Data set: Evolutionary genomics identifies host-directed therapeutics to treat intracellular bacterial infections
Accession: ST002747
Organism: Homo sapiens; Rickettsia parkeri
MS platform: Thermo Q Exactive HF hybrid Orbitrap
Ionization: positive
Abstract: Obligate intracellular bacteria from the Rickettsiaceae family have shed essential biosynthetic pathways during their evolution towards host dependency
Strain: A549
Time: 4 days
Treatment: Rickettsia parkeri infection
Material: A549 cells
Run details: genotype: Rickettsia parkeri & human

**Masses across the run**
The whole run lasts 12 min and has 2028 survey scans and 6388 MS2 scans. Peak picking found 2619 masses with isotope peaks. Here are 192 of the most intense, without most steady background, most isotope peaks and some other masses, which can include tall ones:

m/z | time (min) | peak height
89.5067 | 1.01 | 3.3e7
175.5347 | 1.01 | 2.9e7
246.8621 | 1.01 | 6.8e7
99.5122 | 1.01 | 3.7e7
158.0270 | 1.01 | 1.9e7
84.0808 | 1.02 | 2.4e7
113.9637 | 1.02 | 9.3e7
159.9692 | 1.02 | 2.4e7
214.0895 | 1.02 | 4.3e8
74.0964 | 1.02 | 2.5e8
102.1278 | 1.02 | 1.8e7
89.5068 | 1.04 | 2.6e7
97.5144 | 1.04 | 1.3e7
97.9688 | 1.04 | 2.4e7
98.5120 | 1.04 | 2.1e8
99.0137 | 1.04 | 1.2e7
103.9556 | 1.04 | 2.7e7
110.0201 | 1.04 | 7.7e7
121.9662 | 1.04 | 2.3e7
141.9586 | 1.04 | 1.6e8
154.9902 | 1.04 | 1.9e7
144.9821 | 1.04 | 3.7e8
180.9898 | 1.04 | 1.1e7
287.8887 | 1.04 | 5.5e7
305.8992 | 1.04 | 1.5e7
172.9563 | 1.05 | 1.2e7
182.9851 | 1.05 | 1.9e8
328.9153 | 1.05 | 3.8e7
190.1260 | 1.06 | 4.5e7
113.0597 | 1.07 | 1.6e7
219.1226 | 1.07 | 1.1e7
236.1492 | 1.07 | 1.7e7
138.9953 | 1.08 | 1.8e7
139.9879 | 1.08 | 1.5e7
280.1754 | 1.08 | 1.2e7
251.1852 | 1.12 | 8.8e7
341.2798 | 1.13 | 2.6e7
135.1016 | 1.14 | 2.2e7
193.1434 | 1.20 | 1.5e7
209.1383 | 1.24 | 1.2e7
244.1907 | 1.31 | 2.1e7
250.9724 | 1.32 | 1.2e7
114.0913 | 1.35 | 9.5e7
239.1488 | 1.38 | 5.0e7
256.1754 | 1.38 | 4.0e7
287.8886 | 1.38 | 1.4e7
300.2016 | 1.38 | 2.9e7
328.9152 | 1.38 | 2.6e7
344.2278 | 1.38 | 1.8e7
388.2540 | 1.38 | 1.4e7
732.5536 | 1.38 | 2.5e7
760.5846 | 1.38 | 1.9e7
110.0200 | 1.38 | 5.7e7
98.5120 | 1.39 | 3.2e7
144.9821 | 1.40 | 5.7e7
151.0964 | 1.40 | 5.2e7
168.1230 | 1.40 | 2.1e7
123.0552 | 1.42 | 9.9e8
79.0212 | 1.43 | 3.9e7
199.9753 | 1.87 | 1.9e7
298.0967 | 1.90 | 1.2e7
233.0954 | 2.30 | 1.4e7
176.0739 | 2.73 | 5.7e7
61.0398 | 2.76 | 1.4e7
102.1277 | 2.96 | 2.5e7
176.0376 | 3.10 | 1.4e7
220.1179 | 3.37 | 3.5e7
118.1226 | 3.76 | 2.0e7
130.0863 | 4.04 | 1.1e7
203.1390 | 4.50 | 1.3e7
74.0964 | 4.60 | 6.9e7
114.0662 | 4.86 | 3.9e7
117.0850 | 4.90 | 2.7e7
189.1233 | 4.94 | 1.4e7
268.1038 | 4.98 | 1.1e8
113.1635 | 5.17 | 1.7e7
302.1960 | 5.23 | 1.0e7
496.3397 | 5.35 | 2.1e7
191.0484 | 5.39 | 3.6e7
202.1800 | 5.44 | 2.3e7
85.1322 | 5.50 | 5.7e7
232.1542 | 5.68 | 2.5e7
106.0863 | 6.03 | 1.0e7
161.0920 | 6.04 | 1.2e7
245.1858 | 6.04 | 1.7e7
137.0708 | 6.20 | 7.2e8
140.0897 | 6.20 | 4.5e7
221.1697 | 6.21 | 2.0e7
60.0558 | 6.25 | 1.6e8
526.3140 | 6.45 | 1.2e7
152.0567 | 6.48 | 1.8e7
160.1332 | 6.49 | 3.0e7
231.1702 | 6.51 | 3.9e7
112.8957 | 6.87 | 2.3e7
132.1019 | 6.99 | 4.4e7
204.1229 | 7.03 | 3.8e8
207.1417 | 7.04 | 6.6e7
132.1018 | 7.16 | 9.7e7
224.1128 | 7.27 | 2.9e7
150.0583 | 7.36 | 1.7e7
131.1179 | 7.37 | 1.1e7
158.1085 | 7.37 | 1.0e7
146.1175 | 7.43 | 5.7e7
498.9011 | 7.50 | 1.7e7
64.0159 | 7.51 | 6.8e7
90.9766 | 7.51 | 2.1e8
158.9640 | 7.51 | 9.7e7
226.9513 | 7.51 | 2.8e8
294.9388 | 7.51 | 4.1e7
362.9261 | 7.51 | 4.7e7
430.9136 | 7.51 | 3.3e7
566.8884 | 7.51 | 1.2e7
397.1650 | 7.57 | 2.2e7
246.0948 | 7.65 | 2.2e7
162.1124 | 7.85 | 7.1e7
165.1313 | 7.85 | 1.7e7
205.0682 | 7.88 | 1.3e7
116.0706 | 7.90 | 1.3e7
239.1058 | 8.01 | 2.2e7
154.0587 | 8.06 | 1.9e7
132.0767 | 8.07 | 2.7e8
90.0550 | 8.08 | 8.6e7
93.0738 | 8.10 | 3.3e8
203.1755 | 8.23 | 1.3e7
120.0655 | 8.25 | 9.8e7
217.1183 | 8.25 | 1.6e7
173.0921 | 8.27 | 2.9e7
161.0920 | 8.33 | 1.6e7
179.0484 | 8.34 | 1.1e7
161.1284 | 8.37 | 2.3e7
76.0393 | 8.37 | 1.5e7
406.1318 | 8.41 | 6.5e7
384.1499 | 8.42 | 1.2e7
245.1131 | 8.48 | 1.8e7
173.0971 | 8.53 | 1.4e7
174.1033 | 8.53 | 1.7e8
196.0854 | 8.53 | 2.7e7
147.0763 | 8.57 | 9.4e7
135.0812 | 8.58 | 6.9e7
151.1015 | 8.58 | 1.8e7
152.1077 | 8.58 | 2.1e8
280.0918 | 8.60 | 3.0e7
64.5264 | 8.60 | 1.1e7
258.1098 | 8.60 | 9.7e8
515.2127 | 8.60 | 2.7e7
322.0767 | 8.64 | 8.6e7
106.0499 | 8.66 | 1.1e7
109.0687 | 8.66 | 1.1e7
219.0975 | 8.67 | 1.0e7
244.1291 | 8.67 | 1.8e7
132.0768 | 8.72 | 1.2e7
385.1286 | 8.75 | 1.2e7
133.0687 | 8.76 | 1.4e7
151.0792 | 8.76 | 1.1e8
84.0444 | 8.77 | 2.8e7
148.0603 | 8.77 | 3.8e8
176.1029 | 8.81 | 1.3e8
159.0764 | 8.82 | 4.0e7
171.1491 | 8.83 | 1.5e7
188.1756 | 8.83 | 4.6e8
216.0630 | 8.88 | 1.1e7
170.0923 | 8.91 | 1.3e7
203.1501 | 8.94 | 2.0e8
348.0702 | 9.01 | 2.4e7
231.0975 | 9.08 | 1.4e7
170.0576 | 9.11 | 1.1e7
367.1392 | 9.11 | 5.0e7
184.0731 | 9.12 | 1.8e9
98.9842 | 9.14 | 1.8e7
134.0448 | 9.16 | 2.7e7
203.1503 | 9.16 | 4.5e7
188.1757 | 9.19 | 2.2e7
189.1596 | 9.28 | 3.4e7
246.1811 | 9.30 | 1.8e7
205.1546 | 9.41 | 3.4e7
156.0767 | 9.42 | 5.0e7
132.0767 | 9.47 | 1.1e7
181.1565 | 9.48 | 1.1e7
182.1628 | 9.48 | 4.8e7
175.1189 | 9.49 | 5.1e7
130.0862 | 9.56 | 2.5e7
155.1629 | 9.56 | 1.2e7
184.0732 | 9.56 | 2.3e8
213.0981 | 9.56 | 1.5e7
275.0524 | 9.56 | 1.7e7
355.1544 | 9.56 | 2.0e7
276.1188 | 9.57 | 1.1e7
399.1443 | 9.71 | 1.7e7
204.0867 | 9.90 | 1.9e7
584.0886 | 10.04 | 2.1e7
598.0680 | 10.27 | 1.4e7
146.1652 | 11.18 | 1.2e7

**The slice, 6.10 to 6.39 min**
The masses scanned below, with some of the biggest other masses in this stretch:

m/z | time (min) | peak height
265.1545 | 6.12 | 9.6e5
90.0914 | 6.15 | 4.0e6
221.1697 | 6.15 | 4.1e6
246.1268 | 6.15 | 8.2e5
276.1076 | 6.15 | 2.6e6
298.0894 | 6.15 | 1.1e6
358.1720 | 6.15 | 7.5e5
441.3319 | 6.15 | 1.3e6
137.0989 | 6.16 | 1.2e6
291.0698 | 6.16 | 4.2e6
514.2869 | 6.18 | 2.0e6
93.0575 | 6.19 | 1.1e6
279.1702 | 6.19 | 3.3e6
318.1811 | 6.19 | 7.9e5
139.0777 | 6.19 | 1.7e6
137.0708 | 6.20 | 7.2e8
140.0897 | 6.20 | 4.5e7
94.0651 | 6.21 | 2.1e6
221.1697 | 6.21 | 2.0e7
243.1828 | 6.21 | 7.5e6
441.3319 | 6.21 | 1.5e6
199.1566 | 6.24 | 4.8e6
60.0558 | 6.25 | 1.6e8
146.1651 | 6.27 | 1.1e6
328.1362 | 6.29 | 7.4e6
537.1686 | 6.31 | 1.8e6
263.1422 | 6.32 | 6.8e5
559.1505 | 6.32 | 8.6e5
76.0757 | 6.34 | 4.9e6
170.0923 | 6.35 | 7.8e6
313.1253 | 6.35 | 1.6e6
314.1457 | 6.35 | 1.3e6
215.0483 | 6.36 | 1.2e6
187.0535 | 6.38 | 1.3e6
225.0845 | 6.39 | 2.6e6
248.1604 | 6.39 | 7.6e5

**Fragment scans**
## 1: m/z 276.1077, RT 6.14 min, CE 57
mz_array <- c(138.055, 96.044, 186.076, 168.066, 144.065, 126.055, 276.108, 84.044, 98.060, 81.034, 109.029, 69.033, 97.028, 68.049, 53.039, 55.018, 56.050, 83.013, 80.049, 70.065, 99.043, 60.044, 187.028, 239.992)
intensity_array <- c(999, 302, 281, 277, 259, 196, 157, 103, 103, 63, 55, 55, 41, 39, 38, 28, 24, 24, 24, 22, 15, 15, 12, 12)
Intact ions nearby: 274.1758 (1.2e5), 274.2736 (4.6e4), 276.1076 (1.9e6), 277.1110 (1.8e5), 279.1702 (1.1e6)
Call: Composition C11H18NO7+; not identified further. (p = 1.00). Class: Organooxygen compounds.
Peaks: 69.033: C4H5O+; 81.034: C5H5O+; 84.044: C4H6NO+; 96.044: C5H6NO+; 97.028: C5H5O2+; 98.060: C5H8NO+; 109.029: C6H5O2+; 126.055: C6H8NO2+; 138.055: C7H8NO2+; 144.065: C6H10NO3+; 168.066: C8H10NO3+; 186.076: C8H12NO4+; 276.108: C11H18NO7+ precursor

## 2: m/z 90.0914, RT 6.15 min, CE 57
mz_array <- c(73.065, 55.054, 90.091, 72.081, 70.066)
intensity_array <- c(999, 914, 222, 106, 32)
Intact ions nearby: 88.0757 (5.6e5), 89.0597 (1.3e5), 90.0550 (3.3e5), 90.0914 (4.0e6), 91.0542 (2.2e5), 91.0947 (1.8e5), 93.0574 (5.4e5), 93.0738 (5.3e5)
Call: Composition C4H12NO+; not identified further. (p = 1.00).
Chance of each structure for C4H11NO [M+H]+: 4-Amino-1-butanol, NCCCCO (12%); not listed (88%)
Peaks: 55.054: C4H7+; 72.081: C4H10N+; 73.065: C4H9O+; 90.091: C4H12NO+ precursor

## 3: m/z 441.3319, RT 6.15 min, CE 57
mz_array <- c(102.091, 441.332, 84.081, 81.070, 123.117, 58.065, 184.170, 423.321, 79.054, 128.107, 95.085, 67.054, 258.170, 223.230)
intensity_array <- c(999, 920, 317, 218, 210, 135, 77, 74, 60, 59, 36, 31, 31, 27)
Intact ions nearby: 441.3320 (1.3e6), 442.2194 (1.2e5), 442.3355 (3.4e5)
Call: C24H45N2O5+; most likely C24H44N2O5 as [M+H]+. No structure assigned. (p = 0.86).
Chance of each structure for C24H44N2O5 [M+H]+: CC1(C)CC(OC(=O)CCC(=O)OC2CC(C)(C)N(CCO)C(C)(C)C2)CC(C)(C)N1 (in silico) (16%); not listed (84%)
Peaks: 58.065: C3H8N+; 79.054: C6H7+; 81.070: C6H9+; 84.081: C5H10N+; 102.091: C5H12NO+; 123.117: C9H15+; 128.107: C7H14NO+; 184.170: C11H22NO+; 423.321: C24H43N2O4+; 441.332: C24H45N2O5+ precursor

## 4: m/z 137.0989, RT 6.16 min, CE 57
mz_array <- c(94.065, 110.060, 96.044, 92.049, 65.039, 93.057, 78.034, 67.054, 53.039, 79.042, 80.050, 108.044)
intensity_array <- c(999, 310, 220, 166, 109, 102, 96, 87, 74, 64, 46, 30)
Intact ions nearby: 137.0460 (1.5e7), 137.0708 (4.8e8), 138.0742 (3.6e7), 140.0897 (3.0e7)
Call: Not annotated. The spectrum may be mixed.

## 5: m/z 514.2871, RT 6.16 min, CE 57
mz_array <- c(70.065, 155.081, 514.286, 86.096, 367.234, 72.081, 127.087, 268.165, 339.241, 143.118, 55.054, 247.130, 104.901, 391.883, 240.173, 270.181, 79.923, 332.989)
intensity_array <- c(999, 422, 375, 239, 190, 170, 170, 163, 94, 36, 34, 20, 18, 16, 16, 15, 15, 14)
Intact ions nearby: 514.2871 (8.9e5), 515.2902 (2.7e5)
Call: C23H40N5O8+; most likely C23H39N5O8 as [M+H]+. No structure assigned. (p = 0.99). Class: Polypeptides.
Peaks: 70.065: C4H8N+; 72.081: C4H10N+; 86.096: C5H12N+; 127.087: C6H11N2O+; 155.081: C7H11N2O2+; 268.165: C13H22N3O3+; 367.234: C18H31N4O4+; 514.286: C23H40N5O8+ precursor

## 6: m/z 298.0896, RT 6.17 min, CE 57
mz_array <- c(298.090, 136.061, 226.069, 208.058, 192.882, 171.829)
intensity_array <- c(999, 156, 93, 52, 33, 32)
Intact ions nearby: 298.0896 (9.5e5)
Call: Composition C11H17NNaO7+; not identified further. This ion alone may not settle the call.

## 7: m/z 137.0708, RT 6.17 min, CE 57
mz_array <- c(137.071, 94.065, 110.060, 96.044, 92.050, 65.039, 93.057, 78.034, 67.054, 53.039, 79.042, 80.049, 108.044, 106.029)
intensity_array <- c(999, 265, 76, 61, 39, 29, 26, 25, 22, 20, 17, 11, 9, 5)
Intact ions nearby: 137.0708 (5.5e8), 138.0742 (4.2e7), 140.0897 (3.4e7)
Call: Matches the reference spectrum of 1-Methylnicotinamide. Formula C7H9N2O, ion [M]+, structure C[n+]1cccc(C(N)=O)c1. (Pyridines and derivatives).
Peaks: 53.039: C4H5+; 65.039: C5H5+; 67.054: C5H7+; 78.034: C5H4N+; 80.049: C5H6N+; 92.050: C6H6N+; 94.065: C6H8N+; 96.044: C5H6NO+; 106.029: C6H4NO+; 108.044: C6H6NO+; 110.060: C6H8NO+; 137.071: C7H9N2O+ precursor

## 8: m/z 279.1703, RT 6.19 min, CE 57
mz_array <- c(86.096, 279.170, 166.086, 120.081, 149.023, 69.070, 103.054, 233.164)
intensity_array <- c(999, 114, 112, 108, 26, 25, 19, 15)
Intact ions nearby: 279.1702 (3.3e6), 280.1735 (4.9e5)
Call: [M+H]+, C15H22N2O3, CC(C)CC(N)C(=O)NC(Cc1ccccc1)C(=O)O, H-Leu-Phe-OH [level 2] No standard was run, so an isomer is possible. (Organic acids and derivatives / Carboxylic acids and derivatives).
Peaks: 86.096: C5H12N+; 120.081: C8H10N+; 149.023: C8H5O3+; 166.086: C9H12NO2+; 233.164: C14H21N2O+; 279.170: C15H23N2O3+ precursor

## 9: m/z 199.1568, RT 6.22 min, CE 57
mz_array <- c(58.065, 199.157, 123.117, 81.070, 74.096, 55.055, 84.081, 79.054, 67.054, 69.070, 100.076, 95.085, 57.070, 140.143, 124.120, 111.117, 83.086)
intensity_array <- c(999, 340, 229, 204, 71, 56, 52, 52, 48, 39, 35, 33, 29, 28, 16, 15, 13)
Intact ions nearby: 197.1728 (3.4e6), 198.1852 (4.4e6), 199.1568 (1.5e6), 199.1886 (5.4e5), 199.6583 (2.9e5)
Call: Likely multiply charged ion. This ion alone may not settle the call. (p = 0.90)

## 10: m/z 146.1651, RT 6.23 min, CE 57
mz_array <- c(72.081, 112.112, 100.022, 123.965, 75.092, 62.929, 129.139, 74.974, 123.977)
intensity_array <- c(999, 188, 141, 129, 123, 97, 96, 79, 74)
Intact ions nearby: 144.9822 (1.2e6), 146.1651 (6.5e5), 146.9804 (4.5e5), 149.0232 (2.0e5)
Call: spermidine, NCCCCNCCCN or a close isomer (C7H19N3, [M+H]+). (p = 0.91). Class: Organonitrogen compounds.
Chance of each structure for C7H19N3 [M+H]+: spermidine, NCCCCNCCCN (45%); not listed (55%)
Peaks: 72.081: C4H10N+; 75.092: C3H11N2+; 129.139: C7H17N2+

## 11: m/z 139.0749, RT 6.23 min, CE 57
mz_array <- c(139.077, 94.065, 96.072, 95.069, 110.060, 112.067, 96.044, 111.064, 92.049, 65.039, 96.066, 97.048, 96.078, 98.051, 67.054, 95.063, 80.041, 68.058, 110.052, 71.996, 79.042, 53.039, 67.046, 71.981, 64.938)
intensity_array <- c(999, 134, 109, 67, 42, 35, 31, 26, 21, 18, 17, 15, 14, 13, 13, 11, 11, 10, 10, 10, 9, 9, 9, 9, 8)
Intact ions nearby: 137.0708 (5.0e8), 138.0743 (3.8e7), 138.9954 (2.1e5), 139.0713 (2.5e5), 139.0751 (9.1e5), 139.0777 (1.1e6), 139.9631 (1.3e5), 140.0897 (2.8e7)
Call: By mass alone: 110.060 C6H8NO+, 96.044 C5H6NO+, 94.065 C6H8N+, 92.049 C6H6N+, 67.054 C5H7+, 65.039 C5H5+, 53.039 C4H5+. The spectrum may be mixed.

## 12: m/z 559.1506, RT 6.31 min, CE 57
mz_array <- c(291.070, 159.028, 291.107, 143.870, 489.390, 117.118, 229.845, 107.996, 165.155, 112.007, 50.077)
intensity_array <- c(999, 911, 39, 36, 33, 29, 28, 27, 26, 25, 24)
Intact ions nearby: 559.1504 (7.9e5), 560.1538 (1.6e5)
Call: [2M+Na]+ of C10H12N4O5; a weak lead is Inosine, O=c1nc[nH]c2c1ncn2C1OC(CO)C(O)C1O or something close to it. This ion alone may not settle the call. (p = 0.56).
Peaks: 159.028: C5H4N4NaO+; 291.070: C10H12N4NaO5+

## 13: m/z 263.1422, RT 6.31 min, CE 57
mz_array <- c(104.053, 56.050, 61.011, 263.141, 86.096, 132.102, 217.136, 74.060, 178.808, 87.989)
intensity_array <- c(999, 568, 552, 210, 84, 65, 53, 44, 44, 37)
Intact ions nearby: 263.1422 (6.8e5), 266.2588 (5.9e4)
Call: C11H23N2O3S+; most likely C11H22N2O3S as [M+H]+. No structure assigned. (p = 1.00). Class: Carboxylic acids and derivatives.
Chance of each structure for C11H22N2O3S [M+H]+: methionylisoleucine, CCC(C)C(NC(=O)C(N)CCSC)C(=O)O (42%); Met-Leu, CSCCC(N)C(=O)NC(CC(C)C)C(=O)O (17%); not listed (41%)
Peaks: 56.050: C3H6N+; 61.011: C2H5S+; 74.060: C3H8NO+; 86.096: C5H12N+; 104.053: C4H10NS+; 132.102: C6H14NO2+; 217.136: C10H21N2OS+; 263.141: C11H23N2O3S+ precursor

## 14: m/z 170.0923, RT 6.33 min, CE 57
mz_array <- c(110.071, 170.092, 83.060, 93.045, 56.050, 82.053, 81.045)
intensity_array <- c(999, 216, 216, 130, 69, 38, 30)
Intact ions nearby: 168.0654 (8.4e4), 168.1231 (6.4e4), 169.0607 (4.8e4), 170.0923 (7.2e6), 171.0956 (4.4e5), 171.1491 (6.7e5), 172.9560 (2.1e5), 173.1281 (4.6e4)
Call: Putatively Histidine methyl ester (C7H11N3O2, [M+H]+): COC(=O)C(N)Cc1cnc[nH]1. (Organic acids and derivatives > Carboxylic acids and derivatives).
Peaks: 56.050: C3H6N+; 81.045: C4H5N2+ from *Cc1cnc[nH]1; 83.060: C4H7N2+ from *Cc1cnc[nH]1; 93.045: C5H5N2+; 110.071: C5H8N3+ histidine immonium; 170.092: C7H12N3O2+ precursor

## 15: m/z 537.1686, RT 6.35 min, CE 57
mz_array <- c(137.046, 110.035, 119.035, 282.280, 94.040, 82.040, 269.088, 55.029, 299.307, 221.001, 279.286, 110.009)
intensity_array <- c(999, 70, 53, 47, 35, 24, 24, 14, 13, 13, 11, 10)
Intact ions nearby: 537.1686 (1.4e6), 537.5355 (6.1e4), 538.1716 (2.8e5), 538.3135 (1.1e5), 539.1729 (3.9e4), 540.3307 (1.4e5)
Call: Comes out with scan 12, and together they fit one molecule, C10H12N4O5, as [2M+Na]+ there and [2M+H]+ here. The ion is then C20H25N8O10+.
Peaks: 110.035: C4H4N3O+; 119.035: C5H3N4+; 137.046: C5H5N4O+

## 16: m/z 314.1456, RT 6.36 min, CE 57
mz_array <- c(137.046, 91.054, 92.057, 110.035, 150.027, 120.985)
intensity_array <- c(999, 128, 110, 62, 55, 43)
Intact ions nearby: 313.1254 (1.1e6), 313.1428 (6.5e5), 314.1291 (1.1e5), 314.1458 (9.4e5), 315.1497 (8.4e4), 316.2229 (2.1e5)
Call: Ion formula probably C19H21O4+. The selected precursor is its M+1 isotope peak.

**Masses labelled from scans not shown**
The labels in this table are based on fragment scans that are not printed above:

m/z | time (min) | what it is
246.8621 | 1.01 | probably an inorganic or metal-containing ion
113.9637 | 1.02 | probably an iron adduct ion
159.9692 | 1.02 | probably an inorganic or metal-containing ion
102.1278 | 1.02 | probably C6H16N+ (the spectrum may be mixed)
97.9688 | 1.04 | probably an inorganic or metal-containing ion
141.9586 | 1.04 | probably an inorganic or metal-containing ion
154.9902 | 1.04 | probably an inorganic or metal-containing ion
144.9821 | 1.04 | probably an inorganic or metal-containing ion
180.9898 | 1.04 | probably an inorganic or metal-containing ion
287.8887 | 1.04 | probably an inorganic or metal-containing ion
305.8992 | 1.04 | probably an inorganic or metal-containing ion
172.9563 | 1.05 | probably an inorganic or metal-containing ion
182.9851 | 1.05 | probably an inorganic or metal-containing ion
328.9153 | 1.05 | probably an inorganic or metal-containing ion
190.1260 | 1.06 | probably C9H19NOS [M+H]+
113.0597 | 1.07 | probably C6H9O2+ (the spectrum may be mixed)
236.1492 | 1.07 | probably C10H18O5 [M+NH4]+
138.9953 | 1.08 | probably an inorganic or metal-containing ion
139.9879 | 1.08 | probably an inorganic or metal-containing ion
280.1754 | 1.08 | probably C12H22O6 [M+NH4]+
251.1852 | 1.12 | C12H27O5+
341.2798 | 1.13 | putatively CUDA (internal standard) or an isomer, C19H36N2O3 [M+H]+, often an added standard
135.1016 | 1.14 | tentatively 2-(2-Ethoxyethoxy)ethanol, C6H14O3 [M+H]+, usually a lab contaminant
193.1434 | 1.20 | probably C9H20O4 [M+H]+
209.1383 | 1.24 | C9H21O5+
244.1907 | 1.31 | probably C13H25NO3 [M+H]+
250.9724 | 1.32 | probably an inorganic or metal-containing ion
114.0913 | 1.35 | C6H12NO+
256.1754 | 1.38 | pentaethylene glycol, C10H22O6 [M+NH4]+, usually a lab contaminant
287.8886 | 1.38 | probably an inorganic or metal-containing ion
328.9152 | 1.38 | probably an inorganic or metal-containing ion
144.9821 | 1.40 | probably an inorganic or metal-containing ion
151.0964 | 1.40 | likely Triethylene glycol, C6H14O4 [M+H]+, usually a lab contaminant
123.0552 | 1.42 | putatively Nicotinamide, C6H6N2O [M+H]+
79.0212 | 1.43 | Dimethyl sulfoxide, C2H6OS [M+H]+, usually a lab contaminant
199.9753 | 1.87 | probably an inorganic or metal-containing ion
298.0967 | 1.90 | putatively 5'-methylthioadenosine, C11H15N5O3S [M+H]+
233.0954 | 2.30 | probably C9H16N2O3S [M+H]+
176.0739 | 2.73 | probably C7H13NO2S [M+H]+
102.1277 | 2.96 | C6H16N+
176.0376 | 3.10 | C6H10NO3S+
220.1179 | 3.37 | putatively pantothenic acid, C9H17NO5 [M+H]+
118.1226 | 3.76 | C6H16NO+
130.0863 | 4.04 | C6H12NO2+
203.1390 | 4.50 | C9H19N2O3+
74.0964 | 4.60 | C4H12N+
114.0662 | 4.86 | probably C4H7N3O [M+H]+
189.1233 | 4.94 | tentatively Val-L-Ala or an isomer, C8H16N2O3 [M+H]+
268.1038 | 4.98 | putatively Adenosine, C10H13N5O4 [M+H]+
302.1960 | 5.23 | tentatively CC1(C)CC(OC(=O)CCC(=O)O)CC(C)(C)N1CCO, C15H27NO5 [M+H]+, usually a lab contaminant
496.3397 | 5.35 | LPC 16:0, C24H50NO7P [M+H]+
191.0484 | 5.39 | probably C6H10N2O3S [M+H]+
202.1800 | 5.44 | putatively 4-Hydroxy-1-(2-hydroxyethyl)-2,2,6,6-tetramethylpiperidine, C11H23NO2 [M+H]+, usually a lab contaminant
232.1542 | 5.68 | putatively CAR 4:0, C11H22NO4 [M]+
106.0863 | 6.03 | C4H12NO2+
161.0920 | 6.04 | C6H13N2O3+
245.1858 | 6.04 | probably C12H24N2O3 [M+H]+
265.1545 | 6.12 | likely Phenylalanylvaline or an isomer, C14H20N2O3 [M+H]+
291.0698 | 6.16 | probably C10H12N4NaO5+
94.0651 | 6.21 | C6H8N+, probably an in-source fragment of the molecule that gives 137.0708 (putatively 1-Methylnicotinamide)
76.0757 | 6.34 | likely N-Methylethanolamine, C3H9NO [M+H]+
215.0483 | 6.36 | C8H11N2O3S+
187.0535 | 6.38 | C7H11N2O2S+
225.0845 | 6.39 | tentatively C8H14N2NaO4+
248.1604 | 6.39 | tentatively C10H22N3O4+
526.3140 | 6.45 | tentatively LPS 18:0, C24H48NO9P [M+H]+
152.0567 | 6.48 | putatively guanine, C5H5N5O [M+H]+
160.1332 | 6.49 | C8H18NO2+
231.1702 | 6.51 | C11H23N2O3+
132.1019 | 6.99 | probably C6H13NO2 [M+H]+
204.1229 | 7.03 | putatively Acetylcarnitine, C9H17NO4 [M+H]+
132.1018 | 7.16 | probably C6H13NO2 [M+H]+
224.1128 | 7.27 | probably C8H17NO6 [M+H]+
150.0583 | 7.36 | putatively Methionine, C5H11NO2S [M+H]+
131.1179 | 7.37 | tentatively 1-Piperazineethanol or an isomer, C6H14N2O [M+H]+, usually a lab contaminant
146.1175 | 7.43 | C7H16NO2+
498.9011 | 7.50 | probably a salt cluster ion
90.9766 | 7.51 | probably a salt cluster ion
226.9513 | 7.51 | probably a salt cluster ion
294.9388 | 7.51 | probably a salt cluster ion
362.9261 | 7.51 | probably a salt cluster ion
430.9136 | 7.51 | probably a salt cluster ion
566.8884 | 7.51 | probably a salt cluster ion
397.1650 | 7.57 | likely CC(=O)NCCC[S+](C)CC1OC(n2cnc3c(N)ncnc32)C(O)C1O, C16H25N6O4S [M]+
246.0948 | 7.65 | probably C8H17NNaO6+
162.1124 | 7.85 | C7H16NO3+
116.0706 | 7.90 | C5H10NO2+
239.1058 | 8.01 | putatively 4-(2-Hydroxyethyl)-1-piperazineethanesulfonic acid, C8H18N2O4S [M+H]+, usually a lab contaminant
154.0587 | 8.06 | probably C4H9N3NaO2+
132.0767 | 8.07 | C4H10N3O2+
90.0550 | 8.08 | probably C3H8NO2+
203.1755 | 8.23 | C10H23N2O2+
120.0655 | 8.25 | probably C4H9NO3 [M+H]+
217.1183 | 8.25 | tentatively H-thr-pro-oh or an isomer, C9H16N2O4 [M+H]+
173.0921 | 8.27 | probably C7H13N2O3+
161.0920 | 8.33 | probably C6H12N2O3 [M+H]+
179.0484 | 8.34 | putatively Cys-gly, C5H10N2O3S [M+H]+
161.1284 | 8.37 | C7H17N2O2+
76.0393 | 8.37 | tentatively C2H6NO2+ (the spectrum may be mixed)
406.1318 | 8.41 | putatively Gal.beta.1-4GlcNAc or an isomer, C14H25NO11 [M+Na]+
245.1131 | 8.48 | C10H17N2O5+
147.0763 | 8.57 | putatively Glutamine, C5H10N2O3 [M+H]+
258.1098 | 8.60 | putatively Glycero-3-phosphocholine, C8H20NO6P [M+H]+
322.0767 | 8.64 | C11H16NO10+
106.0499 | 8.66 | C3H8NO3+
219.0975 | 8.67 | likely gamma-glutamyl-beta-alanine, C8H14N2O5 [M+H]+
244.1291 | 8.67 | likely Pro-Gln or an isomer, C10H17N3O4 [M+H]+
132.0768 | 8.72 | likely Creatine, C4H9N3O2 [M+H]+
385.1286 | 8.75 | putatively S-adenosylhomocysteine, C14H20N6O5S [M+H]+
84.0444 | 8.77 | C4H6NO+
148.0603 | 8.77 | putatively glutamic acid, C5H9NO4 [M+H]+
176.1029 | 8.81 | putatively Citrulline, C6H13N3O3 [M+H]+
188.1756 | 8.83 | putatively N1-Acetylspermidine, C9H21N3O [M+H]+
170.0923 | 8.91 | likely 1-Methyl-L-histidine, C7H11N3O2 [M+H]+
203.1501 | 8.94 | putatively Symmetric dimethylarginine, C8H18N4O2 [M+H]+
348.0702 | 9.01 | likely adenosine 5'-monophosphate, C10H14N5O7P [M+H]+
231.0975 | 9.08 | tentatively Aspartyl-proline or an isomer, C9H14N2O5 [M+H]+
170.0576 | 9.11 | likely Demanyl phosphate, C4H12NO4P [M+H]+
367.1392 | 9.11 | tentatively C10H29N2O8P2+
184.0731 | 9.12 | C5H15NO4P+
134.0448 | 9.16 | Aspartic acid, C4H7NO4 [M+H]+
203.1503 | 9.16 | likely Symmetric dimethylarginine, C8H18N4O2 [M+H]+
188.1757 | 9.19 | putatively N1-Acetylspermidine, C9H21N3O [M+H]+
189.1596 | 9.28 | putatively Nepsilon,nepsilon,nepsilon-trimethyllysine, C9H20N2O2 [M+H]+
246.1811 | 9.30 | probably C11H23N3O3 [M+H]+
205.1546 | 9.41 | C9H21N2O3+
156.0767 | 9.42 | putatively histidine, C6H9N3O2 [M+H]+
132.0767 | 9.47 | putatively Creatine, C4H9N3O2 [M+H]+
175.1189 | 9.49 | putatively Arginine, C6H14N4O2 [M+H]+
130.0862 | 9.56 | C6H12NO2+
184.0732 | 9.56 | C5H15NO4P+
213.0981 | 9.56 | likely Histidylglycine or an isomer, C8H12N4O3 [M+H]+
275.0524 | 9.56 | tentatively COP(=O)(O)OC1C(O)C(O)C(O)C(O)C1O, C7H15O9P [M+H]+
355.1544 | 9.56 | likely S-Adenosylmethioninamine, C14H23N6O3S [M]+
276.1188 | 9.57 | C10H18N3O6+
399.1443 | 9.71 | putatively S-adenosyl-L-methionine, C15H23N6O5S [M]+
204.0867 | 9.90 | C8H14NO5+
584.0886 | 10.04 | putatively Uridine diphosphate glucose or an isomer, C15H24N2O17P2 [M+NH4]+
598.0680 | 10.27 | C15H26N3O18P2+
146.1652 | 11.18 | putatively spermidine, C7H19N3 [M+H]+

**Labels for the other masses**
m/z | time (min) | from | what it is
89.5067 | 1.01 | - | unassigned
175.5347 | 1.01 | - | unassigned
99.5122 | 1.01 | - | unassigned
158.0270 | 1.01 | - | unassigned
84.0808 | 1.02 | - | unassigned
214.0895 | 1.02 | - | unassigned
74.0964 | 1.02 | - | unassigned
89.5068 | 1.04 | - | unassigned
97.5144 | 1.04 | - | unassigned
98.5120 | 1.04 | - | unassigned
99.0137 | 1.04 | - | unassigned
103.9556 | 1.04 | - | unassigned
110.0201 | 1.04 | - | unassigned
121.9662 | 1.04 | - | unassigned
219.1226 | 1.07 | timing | probably [M+H]+ of the molecule that gives 236.1492 (C10H18O5)
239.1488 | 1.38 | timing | probably [M+H]+ of the molecule that gives 256.1754 (pentaethylene glycol), usually a lab contaminant
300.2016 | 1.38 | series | likely an ethoxylated polymer, one of a series 44.026 Da apart in neutral mass
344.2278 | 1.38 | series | likely an ethoxylated polymer, one of a series 44.026 Da apart in neutral mass
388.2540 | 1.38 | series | likely an ethoxylated polymer, one of a series 44.026 Da apart in neutral mass
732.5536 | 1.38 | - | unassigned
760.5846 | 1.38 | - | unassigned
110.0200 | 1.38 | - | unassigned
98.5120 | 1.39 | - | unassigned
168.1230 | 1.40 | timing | probably [M+NH4]+ of the molecule that gives 151.0964 (likely Triethylene glycol), usually a lab contaminant
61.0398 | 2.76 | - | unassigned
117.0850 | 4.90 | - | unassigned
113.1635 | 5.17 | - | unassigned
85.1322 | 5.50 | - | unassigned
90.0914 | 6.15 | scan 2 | C4H12NO+
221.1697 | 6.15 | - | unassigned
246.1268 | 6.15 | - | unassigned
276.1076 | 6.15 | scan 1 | C11H18NO7+
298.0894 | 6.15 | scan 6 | probably C11H17NNaO7+
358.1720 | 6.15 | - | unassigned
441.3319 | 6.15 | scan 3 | probably C24H44N2O5 [M+H]+
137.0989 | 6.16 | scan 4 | unassigned
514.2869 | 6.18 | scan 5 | probably C23H39N5O8 [M+H]+
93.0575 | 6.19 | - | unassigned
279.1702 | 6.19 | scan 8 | putatively H-Leu-Phe-OH or an isomer, C15H22N2O3 [M+H]+
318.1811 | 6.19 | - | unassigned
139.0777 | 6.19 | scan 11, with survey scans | probably an isotope peak of 137.0708
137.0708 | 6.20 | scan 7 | putatively 1-Methylnicotinamide, C7H9N2O [M]+
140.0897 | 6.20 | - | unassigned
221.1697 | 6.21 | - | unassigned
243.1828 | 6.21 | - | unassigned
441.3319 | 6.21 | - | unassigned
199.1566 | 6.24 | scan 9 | probably a multiply charged ion
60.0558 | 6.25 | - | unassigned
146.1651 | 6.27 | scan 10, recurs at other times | spermidine or an isomer, C7H19N3 [M+H]+ (perhaps background, or a peak's tail)
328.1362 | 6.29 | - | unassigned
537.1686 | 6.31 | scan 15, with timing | probably [2M+H]+ of the molecule that gives 559.1505 (tentatively Inosine or an isomer)
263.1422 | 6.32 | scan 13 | probably C11H22N2O3S [M+H]+
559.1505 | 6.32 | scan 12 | tentatively Inosine or an isomer, C10H12N4O5 [2M+Na]+
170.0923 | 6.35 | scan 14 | putatively Histidine methyl ester, C7H11N3O2 [M+H]+
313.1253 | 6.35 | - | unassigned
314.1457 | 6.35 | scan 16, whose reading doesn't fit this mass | unassigned
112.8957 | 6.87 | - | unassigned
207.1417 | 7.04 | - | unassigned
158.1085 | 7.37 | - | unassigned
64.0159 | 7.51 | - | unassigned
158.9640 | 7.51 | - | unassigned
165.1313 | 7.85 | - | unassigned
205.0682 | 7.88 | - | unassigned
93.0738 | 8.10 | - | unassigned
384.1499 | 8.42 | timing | probably [M+H]+ of the molecule that gives 406.1318 (putatively Gal.beta.1-4GlcNAc or an isomer)
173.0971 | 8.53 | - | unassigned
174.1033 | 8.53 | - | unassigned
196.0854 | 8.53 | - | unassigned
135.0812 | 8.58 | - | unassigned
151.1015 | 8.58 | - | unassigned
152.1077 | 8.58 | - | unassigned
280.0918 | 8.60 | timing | probably [M+Na]+ of the molecule that gives 258.1098 (putatively Glycero-3-phosphocholine)
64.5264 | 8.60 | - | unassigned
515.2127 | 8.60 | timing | probably [2M+H]+ of the molecule that gives 258.1098 (putatively Glycero-3-phosphocholine)
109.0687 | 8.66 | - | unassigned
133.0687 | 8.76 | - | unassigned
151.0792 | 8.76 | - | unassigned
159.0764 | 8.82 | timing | probably [M+H-NH3]+ of the molecule that gives 176.1029 (putatively Citrulline)
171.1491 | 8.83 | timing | probably [M+H-NH3]+ of the molecule that gives 188.1756 (putatively N1-Acetylspermidine)
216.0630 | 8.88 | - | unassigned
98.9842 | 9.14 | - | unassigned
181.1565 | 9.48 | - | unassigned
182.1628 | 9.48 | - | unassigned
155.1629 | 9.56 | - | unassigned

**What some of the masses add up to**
- At 1.07 min, 2 masses probably come from one molecule, C10H18O5: 236.1492 [M+NH4]+ and 219.1226 [M+H]+.
- At 1.38 min, 2 masses probably come from one molecule, pentaethylene glycol (C10H22O6), usually a lab contaminant: 256.1754 [M+NH4]+ and 239.1488 [M+H]+.
- At 1.40 min, 2 masses probably come from one molecule, likely Triethylene glycol (C6H14O4), usually a lab contaminant: 151.0964 [M+H]+ and 168.1230 [M+NH4]+.
- At 6.20 min, 2 masses probably come from one molecule, putatively 1-Methylnicotinamide (C7H9N2O): 137.0708 [M]+ and 94.0651 fragment.
- At 6.32 min, 2 masses probably come from one molecule, tentatively Inosine or an isomer (C10H12N4O5): 559.1505 [2M+Na]+ and 537.1686 [2M+H]+.
- At 8.41 min, 2 masses probably come from one molecule, putatively Gal.beta.1-4GlcNAc or an isomer (C14H25NO11): 406.1318 [M+Na]+ and 384.1499 [M+H]+.
- At 8.60 min, 3 masses probably come from one molecule, putatively Glycero-3-phosphocholine (C8H20NO6P): 258.1098 [M+H]+, 280.0918 [M+Na]+ and 515.2127 [2M+H]+.
- At 8.81 min, 2 masses probably come from one molecule, putatively Citrulline (C6H13N3O3): 176.1029 [M+H]+ and 159.0764 [M+H-NH3]+.
- At 8.83 min, 2 masses probably come from one molecule, putatively N1-Acetylspermidine (C9H21N3O): 188.1756 [M+H]+ and 171.1491 [M+H-NH3]+.